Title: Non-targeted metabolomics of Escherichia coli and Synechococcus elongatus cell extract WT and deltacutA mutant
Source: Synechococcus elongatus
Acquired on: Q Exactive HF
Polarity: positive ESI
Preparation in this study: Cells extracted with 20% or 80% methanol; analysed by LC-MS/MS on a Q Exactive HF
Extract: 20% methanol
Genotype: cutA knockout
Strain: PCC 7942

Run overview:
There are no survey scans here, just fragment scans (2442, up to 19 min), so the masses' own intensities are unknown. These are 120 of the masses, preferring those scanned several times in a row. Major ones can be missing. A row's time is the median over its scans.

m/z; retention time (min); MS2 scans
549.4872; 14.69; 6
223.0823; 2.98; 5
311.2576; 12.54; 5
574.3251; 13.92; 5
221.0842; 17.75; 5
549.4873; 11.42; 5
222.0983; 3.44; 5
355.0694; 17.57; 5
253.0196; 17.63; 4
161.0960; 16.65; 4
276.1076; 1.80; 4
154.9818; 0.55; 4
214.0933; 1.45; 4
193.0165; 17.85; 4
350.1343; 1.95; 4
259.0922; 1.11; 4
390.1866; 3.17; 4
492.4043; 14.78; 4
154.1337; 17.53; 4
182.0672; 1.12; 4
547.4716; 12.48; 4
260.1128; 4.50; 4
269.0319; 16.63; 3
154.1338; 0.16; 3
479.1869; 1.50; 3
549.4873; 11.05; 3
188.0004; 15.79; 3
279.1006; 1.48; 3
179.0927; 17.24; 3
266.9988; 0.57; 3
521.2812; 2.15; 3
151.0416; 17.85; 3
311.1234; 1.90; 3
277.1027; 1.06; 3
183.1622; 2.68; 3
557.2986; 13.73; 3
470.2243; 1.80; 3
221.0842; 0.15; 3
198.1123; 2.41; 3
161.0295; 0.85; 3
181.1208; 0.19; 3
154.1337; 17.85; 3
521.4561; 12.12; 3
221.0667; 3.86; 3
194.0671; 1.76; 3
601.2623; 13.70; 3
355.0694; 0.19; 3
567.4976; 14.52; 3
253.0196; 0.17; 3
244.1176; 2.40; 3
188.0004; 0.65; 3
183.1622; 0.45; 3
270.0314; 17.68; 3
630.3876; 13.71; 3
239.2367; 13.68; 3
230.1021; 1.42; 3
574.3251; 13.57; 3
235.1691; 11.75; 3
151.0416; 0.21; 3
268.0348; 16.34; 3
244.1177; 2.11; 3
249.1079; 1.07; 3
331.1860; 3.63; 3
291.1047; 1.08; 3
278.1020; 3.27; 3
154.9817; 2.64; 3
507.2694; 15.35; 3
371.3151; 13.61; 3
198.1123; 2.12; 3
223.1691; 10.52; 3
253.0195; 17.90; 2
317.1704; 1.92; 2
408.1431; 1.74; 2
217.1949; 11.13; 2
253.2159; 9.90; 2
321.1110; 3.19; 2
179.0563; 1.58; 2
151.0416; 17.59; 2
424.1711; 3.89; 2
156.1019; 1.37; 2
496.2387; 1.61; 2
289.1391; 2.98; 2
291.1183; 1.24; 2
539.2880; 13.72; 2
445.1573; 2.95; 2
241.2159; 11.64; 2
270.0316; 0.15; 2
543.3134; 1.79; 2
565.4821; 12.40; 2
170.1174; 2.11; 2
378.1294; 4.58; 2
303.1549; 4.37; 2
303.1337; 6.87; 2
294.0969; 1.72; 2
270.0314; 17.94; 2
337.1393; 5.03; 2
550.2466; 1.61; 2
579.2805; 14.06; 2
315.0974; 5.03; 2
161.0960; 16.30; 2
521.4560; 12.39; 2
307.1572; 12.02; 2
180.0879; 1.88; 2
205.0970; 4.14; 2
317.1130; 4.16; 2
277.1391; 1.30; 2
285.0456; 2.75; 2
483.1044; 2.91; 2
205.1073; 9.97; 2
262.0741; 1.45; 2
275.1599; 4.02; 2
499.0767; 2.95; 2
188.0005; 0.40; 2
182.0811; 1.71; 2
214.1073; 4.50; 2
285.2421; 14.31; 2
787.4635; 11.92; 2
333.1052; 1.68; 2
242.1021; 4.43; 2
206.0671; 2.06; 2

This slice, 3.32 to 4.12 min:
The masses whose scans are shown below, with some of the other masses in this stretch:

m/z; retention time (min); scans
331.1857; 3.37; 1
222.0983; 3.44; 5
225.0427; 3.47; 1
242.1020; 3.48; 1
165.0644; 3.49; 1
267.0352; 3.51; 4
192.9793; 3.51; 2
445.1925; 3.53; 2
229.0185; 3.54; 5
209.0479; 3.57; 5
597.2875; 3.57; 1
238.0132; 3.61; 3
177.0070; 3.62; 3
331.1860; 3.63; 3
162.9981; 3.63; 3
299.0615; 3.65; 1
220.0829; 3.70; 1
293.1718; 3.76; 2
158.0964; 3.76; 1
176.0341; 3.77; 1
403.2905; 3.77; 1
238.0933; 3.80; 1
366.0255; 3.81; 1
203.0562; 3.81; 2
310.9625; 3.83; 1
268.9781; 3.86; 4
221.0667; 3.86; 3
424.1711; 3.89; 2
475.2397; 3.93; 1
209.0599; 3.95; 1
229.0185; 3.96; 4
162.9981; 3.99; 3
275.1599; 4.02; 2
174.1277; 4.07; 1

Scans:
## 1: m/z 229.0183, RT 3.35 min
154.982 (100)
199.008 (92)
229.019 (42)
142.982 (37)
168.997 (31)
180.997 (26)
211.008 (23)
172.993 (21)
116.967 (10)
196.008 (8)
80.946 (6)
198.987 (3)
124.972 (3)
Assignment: Losses from the precursor: H2O to 211.008, CH2O to 199.008, C2H4O2 to 168.997. No formula scored well. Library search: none.

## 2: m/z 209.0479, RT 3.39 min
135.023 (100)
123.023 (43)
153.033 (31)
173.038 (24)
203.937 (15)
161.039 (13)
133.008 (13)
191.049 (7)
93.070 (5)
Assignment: Probably not a sample metabolite as such: calcium adduct ion, CaC9H13O3+. Confidence 0.57.

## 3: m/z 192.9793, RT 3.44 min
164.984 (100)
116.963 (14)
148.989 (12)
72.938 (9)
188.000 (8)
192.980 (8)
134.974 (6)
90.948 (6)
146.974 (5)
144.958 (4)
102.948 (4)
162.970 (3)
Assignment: Reads as inorganic or metal-containing ion. Confidence 0.80.

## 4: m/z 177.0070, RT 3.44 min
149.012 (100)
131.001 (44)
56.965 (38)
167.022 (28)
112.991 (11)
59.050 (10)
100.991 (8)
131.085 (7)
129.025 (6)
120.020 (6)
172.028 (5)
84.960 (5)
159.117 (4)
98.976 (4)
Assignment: Probably not a sample metabolite as such: calcium adduct ion, CaC4H9O5+. Confidence 0.97.

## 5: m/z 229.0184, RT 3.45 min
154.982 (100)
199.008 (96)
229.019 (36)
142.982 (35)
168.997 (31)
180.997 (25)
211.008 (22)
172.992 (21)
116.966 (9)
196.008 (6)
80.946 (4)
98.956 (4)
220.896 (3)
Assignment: Losses from the precursor: H2O to 211.008, CH2O to 199.008, C2H4O2 to 168.997. No formula scored well. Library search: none.

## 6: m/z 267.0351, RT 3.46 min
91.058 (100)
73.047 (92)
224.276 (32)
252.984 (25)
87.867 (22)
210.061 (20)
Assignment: Reads as siloxane background ion. This scan alone may not settle the call. Confidence 0.93.

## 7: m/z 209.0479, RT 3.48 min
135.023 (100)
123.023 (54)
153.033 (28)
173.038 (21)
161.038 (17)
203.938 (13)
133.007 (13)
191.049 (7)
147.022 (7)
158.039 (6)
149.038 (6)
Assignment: Probably not a sample metabolite as such: calcium adduct ion, CaC9H13O3+. Confidence 0.57.

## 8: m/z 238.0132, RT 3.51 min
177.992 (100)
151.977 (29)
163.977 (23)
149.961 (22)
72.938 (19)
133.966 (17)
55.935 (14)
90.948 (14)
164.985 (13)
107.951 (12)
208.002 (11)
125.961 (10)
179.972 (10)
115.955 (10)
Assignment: Reads as inorganic or metal-containing ion. Confidence 0.80.

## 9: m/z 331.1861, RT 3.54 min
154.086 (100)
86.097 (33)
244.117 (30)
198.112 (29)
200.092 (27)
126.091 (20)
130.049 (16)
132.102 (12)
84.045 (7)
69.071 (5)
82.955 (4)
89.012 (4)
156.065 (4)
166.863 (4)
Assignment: Likely formula C15H26N2O6 ([M+H]+, ion C15H27N2O6+). Confidence 0.99.
Assigned peaks:
- 69.071 = C5H9+
- 84.045 = C4H6NO+
- 86.097 = C5H12N+
- 126.091 = C7H12NO+
- 130.049 = C5H8NO3+
- 132.102 = C6H14NO2+ loss of C9H13NO4
- 154.086 = C8H12NO2+ loss of C7H15NO4
- 198.112 = C10H16NO3+ loss of C5H11NO3
- 200.092 = C9H14NO4+ loss of C6H13NO2
- 244.117 = C11H18NO5+ loss of C4H9NO

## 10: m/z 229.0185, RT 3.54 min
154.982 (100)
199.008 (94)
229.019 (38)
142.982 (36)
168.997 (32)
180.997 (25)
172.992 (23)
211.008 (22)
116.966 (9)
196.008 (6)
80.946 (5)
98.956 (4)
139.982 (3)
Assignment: Losses from the precursor: H2O to 211.008, CH2O to 199.008, C2H4O2 to 168.997. No formula scored well. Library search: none.

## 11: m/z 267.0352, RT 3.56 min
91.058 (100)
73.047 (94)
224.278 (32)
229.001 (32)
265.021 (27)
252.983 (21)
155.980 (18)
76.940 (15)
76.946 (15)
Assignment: Reads as siloxane background ion. This scan alone may not settle the call. Confidence 0.93.

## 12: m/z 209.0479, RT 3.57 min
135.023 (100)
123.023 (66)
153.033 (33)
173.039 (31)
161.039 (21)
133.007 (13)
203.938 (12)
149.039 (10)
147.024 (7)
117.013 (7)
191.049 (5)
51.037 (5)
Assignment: Probably not a sample metabolite as such: calcium adduct ion, CaC9H13O3+. Confidence 0.57.

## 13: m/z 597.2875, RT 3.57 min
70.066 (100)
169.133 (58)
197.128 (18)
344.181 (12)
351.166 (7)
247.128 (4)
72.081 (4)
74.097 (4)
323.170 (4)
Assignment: Likely formula C26H40N6O10 ([M+H]+, ion C26H41N6O10+). Confidence 0.95.
Assigned peaks:
- 70.066 = C4H8N+
- 72.081 = C4H10N+
- 169.133 = C9H17N2O+
- 197.128 = C10H17N2O2+
- 247.128 = C10H19N2O5+
- 344.181 = C15H26N3O6+
- 351.166 = C16H23N4O5+

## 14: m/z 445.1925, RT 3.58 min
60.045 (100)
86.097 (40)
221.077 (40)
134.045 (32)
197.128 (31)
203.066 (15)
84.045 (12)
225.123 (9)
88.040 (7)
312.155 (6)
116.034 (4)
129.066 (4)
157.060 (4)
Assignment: Likely formula C18H28N4O9 ([M+H]+, ion C18H29N4O9+). Confidence 0.99. Class: Polypeptides.
Assigned peaks:
- 60.045 = C2H6NO+
- 84.045 = C4H6NO+
- 86.097 = C5H12N+
- 88.040 = C3H6NO2+
- 116.034 = C4H6NO3+
- 129.066 = C5H9N2O2+
- 134.045 = C4H8NO4+
- 197.128 = C10H17N2O2+
- 203.066 = C7H11N2O5+
- 221.077 = C7H13N2O6+
- 225.123 = C11H17N2O3+
- 312.155 = C14H22N3O5+ loss of C4H7NO4
Chance of each structure for C18H28N4O9 [M+H]+:
- CC(C)CC(NC(=O)C1CCC(=O)N1)C(=O)NC(CO)C(=O)NC(CC(=O)O)C(=O)O (in silico), p=0.17
- CCC(C)C(NC(=O)C1CCC(=O)N1)C(=O)NC(CO)C(=O)NC(CC(=O)O)C(=O)O (in silico), p=0.03
- something else, p=0.80

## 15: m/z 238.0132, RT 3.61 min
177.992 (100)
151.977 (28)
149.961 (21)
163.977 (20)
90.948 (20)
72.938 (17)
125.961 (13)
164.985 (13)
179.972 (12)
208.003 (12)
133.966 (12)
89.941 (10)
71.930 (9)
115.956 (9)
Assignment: Reads as inorganic or metal-containing ion. Confidence 0.80.

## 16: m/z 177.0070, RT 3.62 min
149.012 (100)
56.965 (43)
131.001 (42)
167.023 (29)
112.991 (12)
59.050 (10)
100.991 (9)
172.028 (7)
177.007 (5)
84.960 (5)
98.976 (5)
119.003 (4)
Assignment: Probably not a sample metabolite as such: calcium adduct ion, CaC4H9O5+. Confidence 0.97.

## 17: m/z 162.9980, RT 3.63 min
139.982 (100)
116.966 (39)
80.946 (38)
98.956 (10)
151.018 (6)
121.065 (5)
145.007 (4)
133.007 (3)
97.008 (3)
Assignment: Reads as inorganic or metal-containing ion. Confidence 0.80.

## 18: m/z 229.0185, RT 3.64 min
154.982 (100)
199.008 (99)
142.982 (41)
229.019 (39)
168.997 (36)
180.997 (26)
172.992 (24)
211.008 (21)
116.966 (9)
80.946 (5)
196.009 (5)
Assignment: Losses from the precursor: H2O to 211.008, CH2O to 199.008, C2H4O2 to 168.997. No formula scored well. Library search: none.

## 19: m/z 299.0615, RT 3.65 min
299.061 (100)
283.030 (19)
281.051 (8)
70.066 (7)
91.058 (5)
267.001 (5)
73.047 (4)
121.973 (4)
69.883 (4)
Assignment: Reads as metal adduct ion. Confidence 0.52.

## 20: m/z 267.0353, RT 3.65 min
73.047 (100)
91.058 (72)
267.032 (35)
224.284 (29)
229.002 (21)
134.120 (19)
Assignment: Reads as siloxane background ion. Confidence 0.95.

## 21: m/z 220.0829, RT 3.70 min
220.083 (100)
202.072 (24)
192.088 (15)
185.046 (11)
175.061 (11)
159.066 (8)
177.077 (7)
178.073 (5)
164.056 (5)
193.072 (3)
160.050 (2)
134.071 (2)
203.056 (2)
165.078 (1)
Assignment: C9H9N5O2, [M+H]+, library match (level 2). SMILES O=c1nc(N)[nH]c2ncc(C(=O)CC)nc12.
Assigned peaks:
- 134.071 = C7H8N3+ loss of C2H2N2O2
- 159.066 = C8H7N4+ loss of CH3NO2
- 160.050 = C8H6N3O+ loss of CH4N2O
- 164.056 = C6H6N5O+ from *c1cnc2[nH]c(N)nc(=O)c2n1
- 165.078 = C7H9N4O+ loss of C2HNO
- 175.061 = C8H7N4O+ loss of CH3NO
- 177.077 = C8H9N4O+ loss of HNCO
- 178.073 = C7H8N5O+ loss of C2H2O
- 185.046 = C9H5N4O+ loss of H2O + NH3
- 192.088 = C8H10N5O+ loss of CO
- 193.072 = C8H9N4O2+ loss of HCN
- 202.072 = C9H8N5O+ loss of H2O
- 203.056 = C9H7N4O2+ loss of NH3
- 220.083 = precursor

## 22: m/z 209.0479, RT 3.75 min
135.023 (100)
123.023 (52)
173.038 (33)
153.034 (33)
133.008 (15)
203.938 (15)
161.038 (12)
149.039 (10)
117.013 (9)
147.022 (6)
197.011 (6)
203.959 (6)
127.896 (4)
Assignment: Probably not a sample metabolite as such: calcium adduct ion, CaC9H13O3+. Confidence 0.57.

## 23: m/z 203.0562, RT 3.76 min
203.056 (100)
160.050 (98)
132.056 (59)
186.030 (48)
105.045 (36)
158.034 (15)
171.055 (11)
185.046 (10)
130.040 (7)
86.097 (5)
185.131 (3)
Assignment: The ion is C9H7N4O2+. Confidence 1.00.
Assigned peaks:
- 105.045 = C6H5N2+ loss of C3H2N2O2
- 130.040 = C7H4N3+ loss of C2H3NO2
- 132.056 = C7H6N3+ loss of C2HNO2
- 160.050 = C8H6N3O+ loss of HNCO
- 185.046 = C9H5N4O+ loss of H2O
- 203.056 = precursor

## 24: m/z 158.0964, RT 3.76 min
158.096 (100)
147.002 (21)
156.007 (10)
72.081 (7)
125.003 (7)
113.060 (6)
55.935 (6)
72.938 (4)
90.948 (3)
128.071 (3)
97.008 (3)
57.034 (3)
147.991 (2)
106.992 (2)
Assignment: No formula scored well. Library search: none.

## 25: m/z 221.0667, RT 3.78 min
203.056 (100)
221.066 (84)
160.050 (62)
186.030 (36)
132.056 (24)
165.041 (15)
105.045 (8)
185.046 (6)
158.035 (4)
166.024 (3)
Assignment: Putatively 6-propionylpteridine-2,4(1H,3H)-dione (C9H8N4O3, [M+H]+): CCC(=O)c1cnc2[nH]c(=O)[nH]c(=O)c2n1 No standard was run, so an isomer is possible.
Assigned peaks:
- 105.045 = C6H5N2+ loss of C3H4N2O3
- 132.056 = C7H6N3+ loss of C2H3NO3
- 160.050 = C8H6N3O+ loss of CH3NO2
- 165.041 = C6H5N4O2+ from *c1cnc2[nH]c(=O)[nH]c(=O)c2n1
- 166.024 = C6H4N3O3+ loss of C3H5N
- 185.046 = C9H5N4O+ loss of 2 H2O
- 203.056 = C9H7N4O2+ loss of H2O
- 221.066 = precursor

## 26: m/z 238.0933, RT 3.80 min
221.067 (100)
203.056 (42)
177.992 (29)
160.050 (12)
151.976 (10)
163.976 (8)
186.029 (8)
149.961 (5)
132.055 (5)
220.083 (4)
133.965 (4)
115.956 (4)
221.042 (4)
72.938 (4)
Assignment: Appears at about the same time as scan 25, and together they fit one molecule, C9H8N4O3, as [M+H]+ there and [M+NH4]+ here. [M+NH4]+ of C9H8N4O3; best candidate, uncertain: 6-propionylpteridine-2,4(1H,3H)-dione, CCC(=O)c1cnc2[nH]c(=O)[nH]c(=O)c2n1. This ion alone may not settle the call. Confidence 0.52.
Assigned peaks:
- 132.055 = C7H6N3+ loss of C2H6N2O3
- 160.050 = C8H6N3O+ loss of CH6N2O2
- 203.056 = C9H7N4O2+ loss of H2O + NH3
- 220.083 = C9H10N5O2+ loss of H2O
- 221.067 = C9H9N4O3+ loss of NH3

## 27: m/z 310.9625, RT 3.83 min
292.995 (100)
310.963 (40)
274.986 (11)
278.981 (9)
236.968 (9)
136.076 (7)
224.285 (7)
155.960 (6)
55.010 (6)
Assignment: Losses from the precursor: HCl to 274.986. No formula scored well. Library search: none.

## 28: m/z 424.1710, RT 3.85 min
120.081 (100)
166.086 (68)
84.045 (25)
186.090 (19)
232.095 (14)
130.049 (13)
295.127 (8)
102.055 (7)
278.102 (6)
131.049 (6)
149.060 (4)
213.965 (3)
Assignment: Likely formula C19H25N3O8 ([M+H]+, ion C19H26N3O8+). Confidence 1.00.
Assigned peaks:
- 84.045 = C4H6NO+
- 102.055 = C4H8NO2+
- 120.081 = C8H10N+
- 130.049 = C5H8NO3+
- 131.049 = C9H7O+
- 149.060 = C9H9O2+
- 166.086 = C9H12NO2+
- 278.102 = C14H16NO5+ loss of C5H10N2O3
Chance of each structure for C19H25N3O8 [M+H]+:
- NC(CCC(=O)NC(CCC(=O)NC(Cc1ccccc1)C(=O)O)C(=O)O)C(=O)O (in silico), p=0.17
- NC(CCC(=O)NC(CCC(=O)O)C(=O)NC(Cc1ccccc1)C(=O)O)C(=O)O (in silico), p=0.03
- something else, p=0.80

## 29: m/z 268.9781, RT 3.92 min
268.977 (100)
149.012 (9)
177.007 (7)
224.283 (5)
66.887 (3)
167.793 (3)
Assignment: Reads as siloxane background ion. This scan alone may not settle the call. Confidence 0.93.

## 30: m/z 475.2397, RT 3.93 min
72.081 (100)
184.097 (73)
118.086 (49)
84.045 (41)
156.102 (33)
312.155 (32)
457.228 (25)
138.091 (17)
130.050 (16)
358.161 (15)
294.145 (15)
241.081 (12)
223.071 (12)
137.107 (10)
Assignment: Likely formula C20H34N4O9 ([M+H]+, ion C20H35N4O9+). Confidence 0.99.
Assigned peaks:
- 72.081 = C4H10N+
- 84.045 = C4H6NO+
- 118.086 = C5H12NO2+
- 130.050 = C5H8NO3+
- 137.107 = C8H13N2+
- 138.091 = C8H12NO+
- 156.102 = C8H14NO2+
- 184.097 = C9H14NO3+
- 223.071 = C10H11N2O4+
- 241.081 = C10H13N2O5+
- 294.145 = C14H20N3O4+ loss of C6H15NO5
- 358.161 = C15H24N3O7+ loss of C5H11NO2
Chance of each structure for C20H34N4O9 [M+H]+:
- CC(C)C(NC(=O)CCC(N)C(=O)NC(CCC(=O)NC(C(=O)O)C(C)C)C(=O)O)C(=O)O (in silico), p=0.15
- something else, p=0.85

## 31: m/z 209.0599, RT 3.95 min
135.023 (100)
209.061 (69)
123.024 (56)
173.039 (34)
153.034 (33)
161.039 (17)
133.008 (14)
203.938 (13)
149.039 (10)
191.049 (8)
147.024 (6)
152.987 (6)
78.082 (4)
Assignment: Losses from the precursor: 2 H2O to 173.039, C2H4O2 to 149.039. No formula scored well. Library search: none.

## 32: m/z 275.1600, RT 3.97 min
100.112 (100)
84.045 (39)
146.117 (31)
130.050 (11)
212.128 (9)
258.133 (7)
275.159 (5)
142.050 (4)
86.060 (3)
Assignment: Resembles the [M+H]+ spectrum of gamma-Glutamylleucine (CC(C)CC(N=C(O)CCC(N)C(=O)O)C(=O)O, m/z 261.1445); the precursor differs by +CH2. Likely C12H22N2O5, observed as [M+H]+. Reads as one more CH2 (methylated form or homolog).
Assigned peaks:
- 84.045 = C4H6NO+ loss of C8H17NO4
- 86.060 = C4H8NO+ loss of C8H15NO4
- 100.112 = C6H14N+ loss of C6H9NO5
- 130.050 = C5H8NO3+ loss of C7H15NO2
- 142.050 = C6H8NO3+ loss of C6H15NO2
- 146.117 = C7H16NO2+ loss of C5H7NO3
- 212.128 = C11H18NO3+ loss of CH5NO2
- 258.133 = C12H20NO5+ loss of NH3
- 275.159 = precursor

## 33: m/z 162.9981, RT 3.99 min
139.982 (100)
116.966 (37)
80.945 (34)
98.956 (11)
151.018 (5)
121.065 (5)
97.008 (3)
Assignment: Reads as inorganic or metal-containing ion. Confidence 0.80.

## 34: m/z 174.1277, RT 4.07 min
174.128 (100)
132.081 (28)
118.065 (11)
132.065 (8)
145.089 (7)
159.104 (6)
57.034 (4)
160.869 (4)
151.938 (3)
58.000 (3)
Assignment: Likely 2,2,4-Trimethyl-1,2-dihydroquinoline, CC1=CC(C)(C)Nc2ccccc21 (C12H15N, [M+H]+). Confidence 0.80.
Assigned peaks:
- 118.065 = C8H8N+ loss of C4H8
- 132.081 = C9H10N+ loss of C3H6
- 145.089 = C10H11N+•
- 159.104 = C11H13N+•
- 174.128 = precursor
Chance of each structure for C12H15N [M+H]+:
- 2,2,4-Trimethyl-1,2-dihydroquinoline, CC1=CC(C)(C)Nc2ccccc21, p=0.80
- something else, p=0.20

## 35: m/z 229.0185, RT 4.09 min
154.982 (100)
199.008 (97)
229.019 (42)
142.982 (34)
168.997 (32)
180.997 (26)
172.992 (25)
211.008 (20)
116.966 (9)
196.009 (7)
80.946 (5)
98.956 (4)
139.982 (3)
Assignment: Losses from the precursor: H2O to 211.008, CH2O to 199.008, C2H4O2 to 168.997. No formula scored well. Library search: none.

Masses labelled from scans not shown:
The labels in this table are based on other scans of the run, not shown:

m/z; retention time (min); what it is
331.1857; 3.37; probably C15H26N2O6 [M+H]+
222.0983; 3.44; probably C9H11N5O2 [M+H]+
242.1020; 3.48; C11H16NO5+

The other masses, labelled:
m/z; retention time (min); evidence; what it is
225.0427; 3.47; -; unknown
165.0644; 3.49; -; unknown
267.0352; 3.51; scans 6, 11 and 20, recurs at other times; probably a siloxane background ion (perhaps background, or a peak's tail)
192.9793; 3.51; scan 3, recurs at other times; probably an inorganic or metal-containing ion (perhaps background, or a peak's tail)
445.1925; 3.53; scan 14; probably C18H28N4O9 [M+H]+
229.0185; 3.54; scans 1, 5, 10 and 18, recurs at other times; unknown (perhaps background, or a peak's tail)
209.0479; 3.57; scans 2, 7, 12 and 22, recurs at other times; probably a calcium adduct ion (perhaps background, or a peak's tail)
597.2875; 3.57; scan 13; probably C26H40N6O10 [M+H]+
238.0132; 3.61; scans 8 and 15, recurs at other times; probably an inorganic or metal-containing ion (perhaps background, or a peak's tail)
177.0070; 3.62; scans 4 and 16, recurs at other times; probably a calcium adduct ion (perhaps background, or a peak's tail)
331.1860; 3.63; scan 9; probably C15H26N2O6 [M+H]+
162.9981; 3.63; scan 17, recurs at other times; probably an inorganic or metal-containing ion (perhaps background, or a peak's tail)
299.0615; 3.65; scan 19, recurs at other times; probably a metal adduct ion (perhaps background, or a peak's tail)
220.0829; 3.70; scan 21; putatively CCC(=O)c1cnc2[nH]c(N)nc(=O)c2n1, C9H9N5O2 [M+H]+
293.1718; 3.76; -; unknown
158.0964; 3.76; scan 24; unknown
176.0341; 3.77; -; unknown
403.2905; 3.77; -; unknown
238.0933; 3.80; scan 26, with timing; probably [M+NH4]+ of the molecule that gives 221.0667 (putatively 6-propionylpteridine-2,4(1H,3H)-dione)
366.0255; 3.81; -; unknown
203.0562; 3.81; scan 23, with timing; probably [M+H-H2O]+ of the molecule that gives 221.0667 (putatively 6-propionylpteridine-2,4(1H,3H)-dione)
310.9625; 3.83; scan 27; unknown
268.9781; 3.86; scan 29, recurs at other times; probably a siloxane background ion (perhaps background, or a peak's tail)
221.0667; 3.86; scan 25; putatively 6-propionylpteridine-2,4(1H,3H)-dione, C9H8N4O3 [M+H]+
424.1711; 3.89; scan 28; probably C19H25N3O8 [M+H]+
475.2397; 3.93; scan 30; probably C20H34N4O9 [M+H]+
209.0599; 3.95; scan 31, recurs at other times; unknown (perhaps background, or a peak's tail)
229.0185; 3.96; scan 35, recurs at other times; unknown (perhaps background, or a peak's tail)
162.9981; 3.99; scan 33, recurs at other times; probably an inorganic or metal-containing ion (perhaps background, or a peak's tail)
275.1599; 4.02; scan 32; probably C12H22N2O5 [M+H]+
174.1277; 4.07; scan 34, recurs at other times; likely 2,2,4-Trimethyl-1,2-dihydroquinoline, C12H15N [M+H]+, usually a lab contaminant (perhaps background, or a peak's tail)

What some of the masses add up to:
- At 3.86 min, 3 masses probably come from one molecule, putatively 6-propionylpteridine-2,4(1H,3H)-dione (C9H8N4O3): 221.0667 [M+H]+, 238.0933 [M+NH4]+ and 203.0562 [M+H-H2O]+.